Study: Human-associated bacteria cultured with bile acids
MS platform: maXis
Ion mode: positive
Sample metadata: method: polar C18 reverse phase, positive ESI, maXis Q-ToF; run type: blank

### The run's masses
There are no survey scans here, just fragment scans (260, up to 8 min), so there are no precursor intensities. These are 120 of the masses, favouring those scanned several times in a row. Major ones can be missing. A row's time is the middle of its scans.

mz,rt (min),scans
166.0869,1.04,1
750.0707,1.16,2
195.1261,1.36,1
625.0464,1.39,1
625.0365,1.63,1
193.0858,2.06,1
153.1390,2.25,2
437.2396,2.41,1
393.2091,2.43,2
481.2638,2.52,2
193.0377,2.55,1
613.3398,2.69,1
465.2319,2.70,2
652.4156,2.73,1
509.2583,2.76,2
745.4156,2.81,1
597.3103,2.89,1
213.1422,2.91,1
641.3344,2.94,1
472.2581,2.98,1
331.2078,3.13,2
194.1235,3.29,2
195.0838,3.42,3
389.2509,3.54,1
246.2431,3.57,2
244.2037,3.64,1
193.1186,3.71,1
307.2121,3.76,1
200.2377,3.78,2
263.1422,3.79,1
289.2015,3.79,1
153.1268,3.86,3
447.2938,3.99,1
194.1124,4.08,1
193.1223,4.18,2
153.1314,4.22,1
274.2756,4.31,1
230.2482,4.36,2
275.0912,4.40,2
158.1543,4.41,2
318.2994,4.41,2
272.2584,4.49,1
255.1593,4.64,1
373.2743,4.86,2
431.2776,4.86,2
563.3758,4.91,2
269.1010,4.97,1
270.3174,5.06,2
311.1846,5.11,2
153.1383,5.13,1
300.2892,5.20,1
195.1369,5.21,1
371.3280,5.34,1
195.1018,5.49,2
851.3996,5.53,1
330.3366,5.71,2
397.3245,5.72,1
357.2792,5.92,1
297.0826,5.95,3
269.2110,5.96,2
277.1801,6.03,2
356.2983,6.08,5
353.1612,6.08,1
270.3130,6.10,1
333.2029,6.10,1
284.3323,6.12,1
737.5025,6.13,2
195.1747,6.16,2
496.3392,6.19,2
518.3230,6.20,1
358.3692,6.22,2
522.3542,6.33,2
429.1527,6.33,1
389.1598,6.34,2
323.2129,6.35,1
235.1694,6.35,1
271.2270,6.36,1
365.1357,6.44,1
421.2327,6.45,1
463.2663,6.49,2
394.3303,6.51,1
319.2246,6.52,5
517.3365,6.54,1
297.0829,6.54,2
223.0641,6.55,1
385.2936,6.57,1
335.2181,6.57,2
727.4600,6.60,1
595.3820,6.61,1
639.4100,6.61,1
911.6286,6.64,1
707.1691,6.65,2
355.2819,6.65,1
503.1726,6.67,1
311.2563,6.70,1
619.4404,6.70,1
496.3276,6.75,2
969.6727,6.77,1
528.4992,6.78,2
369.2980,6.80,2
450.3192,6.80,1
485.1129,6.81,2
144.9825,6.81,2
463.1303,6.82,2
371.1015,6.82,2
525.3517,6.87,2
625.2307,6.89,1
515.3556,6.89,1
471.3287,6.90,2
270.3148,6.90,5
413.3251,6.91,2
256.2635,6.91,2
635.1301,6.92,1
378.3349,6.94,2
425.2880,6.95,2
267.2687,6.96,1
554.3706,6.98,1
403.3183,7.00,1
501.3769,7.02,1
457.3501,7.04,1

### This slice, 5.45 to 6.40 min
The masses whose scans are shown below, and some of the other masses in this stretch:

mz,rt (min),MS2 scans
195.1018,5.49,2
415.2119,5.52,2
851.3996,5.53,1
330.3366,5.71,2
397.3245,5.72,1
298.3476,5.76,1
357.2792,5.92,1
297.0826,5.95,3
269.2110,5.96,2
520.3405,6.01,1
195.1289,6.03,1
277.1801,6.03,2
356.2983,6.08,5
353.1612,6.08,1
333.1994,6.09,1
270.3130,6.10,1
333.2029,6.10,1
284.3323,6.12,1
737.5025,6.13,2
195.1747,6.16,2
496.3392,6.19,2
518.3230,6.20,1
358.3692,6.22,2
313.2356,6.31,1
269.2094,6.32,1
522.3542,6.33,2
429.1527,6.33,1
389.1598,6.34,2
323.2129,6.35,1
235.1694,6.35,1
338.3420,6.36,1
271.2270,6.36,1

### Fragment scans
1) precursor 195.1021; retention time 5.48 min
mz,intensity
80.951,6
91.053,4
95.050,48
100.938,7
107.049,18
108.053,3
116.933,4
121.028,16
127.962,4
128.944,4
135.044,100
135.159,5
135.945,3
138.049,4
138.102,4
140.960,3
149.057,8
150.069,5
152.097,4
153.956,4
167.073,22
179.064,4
C11H15O3+; most likely C11H14O3 as [M+H]+. No structure assigned. A better scan would help confirm this.
Annotated peaks: 107.049: C7H7O+ (C4H8O2 lost); 121.028: C7H5O2+ (C4H10O lost); 135.044: C8H7O2+ (C3H8O lost)

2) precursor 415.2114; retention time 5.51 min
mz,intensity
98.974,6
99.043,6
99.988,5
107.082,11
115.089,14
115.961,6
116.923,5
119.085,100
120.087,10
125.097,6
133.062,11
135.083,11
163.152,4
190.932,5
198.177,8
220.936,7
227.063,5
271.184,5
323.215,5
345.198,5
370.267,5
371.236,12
C24H31O6+; most likely C24H30O6 as [M+H]+. No structure assigned.
Annotated peaks: 119.085: C9H11+

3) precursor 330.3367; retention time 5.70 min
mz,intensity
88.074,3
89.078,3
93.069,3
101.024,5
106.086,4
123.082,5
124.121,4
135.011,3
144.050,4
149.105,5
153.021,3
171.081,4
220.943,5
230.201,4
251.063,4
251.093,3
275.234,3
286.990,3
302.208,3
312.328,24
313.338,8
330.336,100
Tentative composition C20H44NO2+.

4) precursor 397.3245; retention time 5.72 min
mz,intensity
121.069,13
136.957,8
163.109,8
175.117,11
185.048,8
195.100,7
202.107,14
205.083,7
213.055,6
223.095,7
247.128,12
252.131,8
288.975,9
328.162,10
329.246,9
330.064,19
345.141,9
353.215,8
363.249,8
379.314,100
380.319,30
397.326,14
Neutral losses: H2O to 379.314. Candidate ion formulas, none certain: C23H45N2OS+, score 0.09. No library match.

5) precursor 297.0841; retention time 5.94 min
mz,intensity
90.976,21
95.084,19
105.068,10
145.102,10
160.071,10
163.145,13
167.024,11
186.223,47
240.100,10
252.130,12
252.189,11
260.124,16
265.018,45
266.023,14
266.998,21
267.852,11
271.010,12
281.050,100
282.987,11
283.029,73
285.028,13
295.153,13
Reads as siloxane background ion. A better scan would help confirm this.

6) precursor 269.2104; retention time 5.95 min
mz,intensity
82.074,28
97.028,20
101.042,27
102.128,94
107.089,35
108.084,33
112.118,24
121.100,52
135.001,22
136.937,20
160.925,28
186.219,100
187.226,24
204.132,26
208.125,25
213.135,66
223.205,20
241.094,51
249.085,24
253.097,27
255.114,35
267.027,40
Neutral losses: CH2O2 to 223.205. Small ions: 102.128 C6H16N+. No formula scored well. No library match.

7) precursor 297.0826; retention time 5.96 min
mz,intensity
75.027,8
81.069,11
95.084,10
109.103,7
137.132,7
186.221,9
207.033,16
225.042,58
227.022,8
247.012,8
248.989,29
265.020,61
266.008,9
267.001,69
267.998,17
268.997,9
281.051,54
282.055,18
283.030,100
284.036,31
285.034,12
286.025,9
Reads as siloxane background ion. A better scan would help confirm this.

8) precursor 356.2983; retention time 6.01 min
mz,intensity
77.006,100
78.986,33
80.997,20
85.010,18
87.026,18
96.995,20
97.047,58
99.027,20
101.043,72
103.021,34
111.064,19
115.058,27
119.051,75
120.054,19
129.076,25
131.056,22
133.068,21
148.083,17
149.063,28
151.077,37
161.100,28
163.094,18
No formula scored well. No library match.

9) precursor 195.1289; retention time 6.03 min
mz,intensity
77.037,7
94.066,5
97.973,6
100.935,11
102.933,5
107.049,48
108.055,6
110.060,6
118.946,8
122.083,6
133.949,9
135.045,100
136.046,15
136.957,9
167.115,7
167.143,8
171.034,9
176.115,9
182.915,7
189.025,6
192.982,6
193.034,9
No formula scored well. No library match.

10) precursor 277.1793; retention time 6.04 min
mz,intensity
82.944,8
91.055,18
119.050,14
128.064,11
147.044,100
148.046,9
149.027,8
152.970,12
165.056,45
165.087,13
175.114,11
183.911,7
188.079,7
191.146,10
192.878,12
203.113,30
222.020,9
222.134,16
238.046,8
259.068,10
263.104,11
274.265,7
C17H25O3+; most likely C17H24O3 as [M+H]+. No structure assigned.

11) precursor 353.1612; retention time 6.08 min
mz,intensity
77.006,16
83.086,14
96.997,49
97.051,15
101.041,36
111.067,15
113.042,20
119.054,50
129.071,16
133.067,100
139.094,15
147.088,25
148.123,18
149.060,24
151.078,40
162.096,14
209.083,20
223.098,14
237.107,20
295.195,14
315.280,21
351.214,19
Small ions: 83.086 C6H11+. No formula scored well. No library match.

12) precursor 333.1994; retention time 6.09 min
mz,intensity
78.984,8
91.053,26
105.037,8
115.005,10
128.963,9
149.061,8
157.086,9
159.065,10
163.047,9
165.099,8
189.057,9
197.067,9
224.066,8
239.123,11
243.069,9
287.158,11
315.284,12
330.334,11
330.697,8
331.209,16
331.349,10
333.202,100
Neutral losses: C2H6O to 287.158. No formula scored well. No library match.

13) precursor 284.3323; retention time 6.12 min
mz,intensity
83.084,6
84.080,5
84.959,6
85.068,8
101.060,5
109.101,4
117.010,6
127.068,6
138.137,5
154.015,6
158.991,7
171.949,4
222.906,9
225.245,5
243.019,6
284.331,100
Tentative composition C19H42N+. A better scan would help confirm this.

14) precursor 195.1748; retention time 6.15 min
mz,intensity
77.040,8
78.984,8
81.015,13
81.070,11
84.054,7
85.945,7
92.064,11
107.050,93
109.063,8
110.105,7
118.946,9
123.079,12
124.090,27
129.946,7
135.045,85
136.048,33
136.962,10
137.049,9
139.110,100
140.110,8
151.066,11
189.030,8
Composition C13H23O+; not identified further. A better scan would help confirm this.

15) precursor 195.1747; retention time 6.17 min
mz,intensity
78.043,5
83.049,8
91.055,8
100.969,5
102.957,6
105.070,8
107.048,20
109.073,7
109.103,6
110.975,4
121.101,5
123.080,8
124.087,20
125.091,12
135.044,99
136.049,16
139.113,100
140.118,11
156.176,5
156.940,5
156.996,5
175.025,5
Tentative composition C13H23O+.

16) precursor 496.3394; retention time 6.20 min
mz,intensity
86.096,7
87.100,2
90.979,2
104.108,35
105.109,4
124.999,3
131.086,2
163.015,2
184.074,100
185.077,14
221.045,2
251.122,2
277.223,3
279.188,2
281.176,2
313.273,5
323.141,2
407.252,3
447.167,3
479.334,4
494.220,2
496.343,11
[M+H]+ of LPC 16:0, C24H50NO7P (rule-based lipid annotation). The spectrum gives chain length, not branching or attachment site.
Annotated peaks: 86.096: C5H12N+; 104.108: C5H14NO+; 184.074: C5H15NO4P+; 313.273: C19H37O3+ (C5H14NO4P lost); 496.343: precursor

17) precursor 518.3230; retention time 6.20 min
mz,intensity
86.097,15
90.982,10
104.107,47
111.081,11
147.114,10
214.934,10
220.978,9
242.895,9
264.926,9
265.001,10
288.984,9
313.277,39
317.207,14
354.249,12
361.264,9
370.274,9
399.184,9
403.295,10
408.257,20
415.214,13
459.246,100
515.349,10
Elutes with scan 16, and together they fit one molecule, C24H50NO7P, as [M+H]+ there and [M+Na]+ here. Likely the lipid LPC 16:0 (C24H50NO7P, [M+Na]+).
Annotated peaks: 86.097: C5H12N+; 104.107: C5H14NO+; 111.081: C7H11O+; 313.277: C22H35N+•; 459.246: C21H41NaO7P+ (C3H9N lost)

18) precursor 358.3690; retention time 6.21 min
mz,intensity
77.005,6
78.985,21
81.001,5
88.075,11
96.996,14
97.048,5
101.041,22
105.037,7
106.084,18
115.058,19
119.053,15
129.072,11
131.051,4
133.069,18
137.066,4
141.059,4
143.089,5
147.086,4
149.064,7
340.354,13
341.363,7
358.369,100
Tentative composition C22H48NO2+. Some main peaks are unassigned, so the spectrum may be mixed.

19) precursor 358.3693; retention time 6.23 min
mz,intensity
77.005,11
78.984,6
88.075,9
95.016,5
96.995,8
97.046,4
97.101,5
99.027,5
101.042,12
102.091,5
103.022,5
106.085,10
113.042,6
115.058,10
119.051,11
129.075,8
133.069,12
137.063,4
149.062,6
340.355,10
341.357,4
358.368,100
Tentative composition C22H48NO2+. A better scan would help confirm this.

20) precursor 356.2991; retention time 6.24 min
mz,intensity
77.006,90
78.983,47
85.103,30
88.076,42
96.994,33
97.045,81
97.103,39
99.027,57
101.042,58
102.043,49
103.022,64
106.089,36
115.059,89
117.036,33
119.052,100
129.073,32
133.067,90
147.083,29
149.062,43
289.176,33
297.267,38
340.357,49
Small ions: 88.076 C4H10NO+. No formula scored well. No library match.

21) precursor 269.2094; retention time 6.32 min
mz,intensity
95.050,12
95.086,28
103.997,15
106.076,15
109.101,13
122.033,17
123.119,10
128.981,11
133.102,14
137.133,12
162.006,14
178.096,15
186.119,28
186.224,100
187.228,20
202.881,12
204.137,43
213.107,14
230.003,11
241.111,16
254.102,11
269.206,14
Small ions: 109.101 C8H13+, 95.086 C7H11+. No formula scored well. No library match.

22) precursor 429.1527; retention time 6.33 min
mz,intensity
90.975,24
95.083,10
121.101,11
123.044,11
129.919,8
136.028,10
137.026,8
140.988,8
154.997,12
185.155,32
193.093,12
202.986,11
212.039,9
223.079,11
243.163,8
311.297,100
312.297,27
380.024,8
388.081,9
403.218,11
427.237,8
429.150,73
Small ions: 121.101 C9H13+. No formula scored well. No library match.

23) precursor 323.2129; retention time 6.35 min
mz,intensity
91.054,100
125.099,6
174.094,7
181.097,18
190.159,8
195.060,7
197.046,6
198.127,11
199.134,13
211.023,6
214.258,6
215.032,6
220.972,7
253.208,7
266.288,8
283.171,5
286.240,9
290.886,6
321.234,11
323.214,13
C21H27N2O+; most likely C21H26N2O as [M+H]+. No structure assigned.
Annotated peaks: 91.054: C7H7+; 190.159: C13H20N+ (C8H7NO lost); 198.127: C14H16N+ (C7H11NO lost); 323.214: precursor
Chance of each structure for C21H26N2O [M+H]+: CCC(=O)N(c1ccccc1)C1CCN(Cc2ccccc2)CC1 0.21; other 0.79

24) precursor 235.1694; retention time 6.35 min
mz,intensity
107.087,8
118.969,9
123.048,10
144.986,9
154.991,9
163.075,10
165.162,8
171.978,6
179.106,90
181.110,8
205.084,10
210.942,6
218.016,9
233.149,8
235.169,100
C15H23O2+; most likely C15H22O2 as [M+H]+. No structure assigned.
Annotated peaks: 163.075: C10H11O2+ (C5H12 lost); 179.106: C11H15O2+ (C4H8 lost); 235.169: precursor

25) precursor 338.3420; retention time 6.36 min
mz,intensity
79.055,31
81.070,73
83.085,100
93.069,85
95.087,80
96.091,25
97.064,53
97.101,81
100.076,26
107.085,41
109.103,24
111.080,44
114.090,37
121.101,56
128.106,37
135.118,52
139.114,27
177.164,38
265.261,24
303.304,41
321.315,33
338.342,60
C22H44NO+; most likely C22H43NO as [M+H]+. No structure assigned.
Annotated peaks: 79.055: C6H7+; 81.070: C6H9+; 83.085: C6H11+; 93.069: C7H9+; 97.064: C6H9O+; 97.101: C7H13+; 100.076: C5H10NO+; 107.085: C8H11+; 111.080: C7H11O+; 121.101: C9H13+; 135.118: C10H15+; 177.164: C13H21+; 303.304: C22H39+ (H2O + NH3 lost); 321.315: C22H41O+ (NH3 lost); 338.342: precursor

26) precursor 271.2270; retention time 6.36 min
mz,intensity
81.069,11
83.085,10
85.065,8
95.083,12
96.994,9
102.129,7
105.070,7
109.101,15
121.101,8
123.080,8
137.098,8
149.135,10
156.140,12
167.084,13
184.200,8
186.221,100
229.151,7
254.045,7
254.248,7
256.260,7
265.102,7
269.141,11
Tentative composition C16H31O3+. The call may need more than this one scan.

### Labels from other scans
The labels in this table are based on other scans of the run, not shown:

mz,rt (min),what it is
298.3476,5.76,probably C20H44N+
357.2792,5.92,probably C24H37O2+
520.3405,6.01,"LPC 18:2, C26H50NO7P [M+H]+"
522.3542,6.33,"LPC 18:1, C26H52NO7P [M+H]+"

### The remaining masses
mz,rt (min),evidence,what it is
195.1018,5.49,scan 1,probably C11H14O3 [M+H]+
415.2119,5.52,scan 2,probably C24H30O6 [M+H]+
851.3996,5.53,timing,probably [2M+Na]+ of the molecule that gives 415.2119 (C24H30O6)
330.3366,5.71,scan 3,tentatively C20H44NO2+
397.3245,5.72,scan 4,unknown
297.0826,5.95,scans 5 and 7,probably a siloxane background ion
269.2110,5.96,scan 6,unknown
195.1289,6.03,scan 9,unknown
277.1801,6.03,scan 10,probably C17H24O3 [M+H]+
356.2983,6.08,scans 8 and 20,unknown
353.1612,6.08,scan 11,unknown
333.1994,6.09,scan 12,unknown
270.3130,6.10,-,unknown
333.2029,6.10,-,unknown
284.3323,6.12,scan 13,tentatively C19H42N+
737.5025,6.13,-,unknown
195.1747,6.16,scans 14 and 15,probably C13H23O+
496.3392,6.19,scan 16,"LPC 16:0, C24H50NO7P [M+H]+"
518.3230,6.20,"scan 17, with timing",probably [M+Na]+ of the molecule that gives 496.3392 (LPC 16:0)
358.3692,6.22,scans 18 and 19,tentatively C22H48NO2+ (the spectrum may be mixed)
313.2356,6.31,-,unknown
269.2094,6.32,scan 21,unknown
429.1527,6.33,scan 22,unknown
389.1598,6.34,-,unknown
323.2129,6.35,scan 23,probably C21H26N2O [M+H]+
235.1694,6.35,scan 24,probably C15H22O2 [M+H]+
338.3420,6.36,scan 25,probably C22H43NO [M+H]+
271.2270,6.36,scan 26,tentatively C16H31O3+

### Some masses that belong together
- At 5.52 min, 2 masses probably come from one molecule, C24H30O6: 415.2119 [M+H]+ and 851.3996 [2M+Na]+.
- At 6.19 min, 2 masses probably come from one molecule, LPC 16:0 (C24H50NO7P): 496.3392 [M+H]+ and 518.3230 [M+Na]+.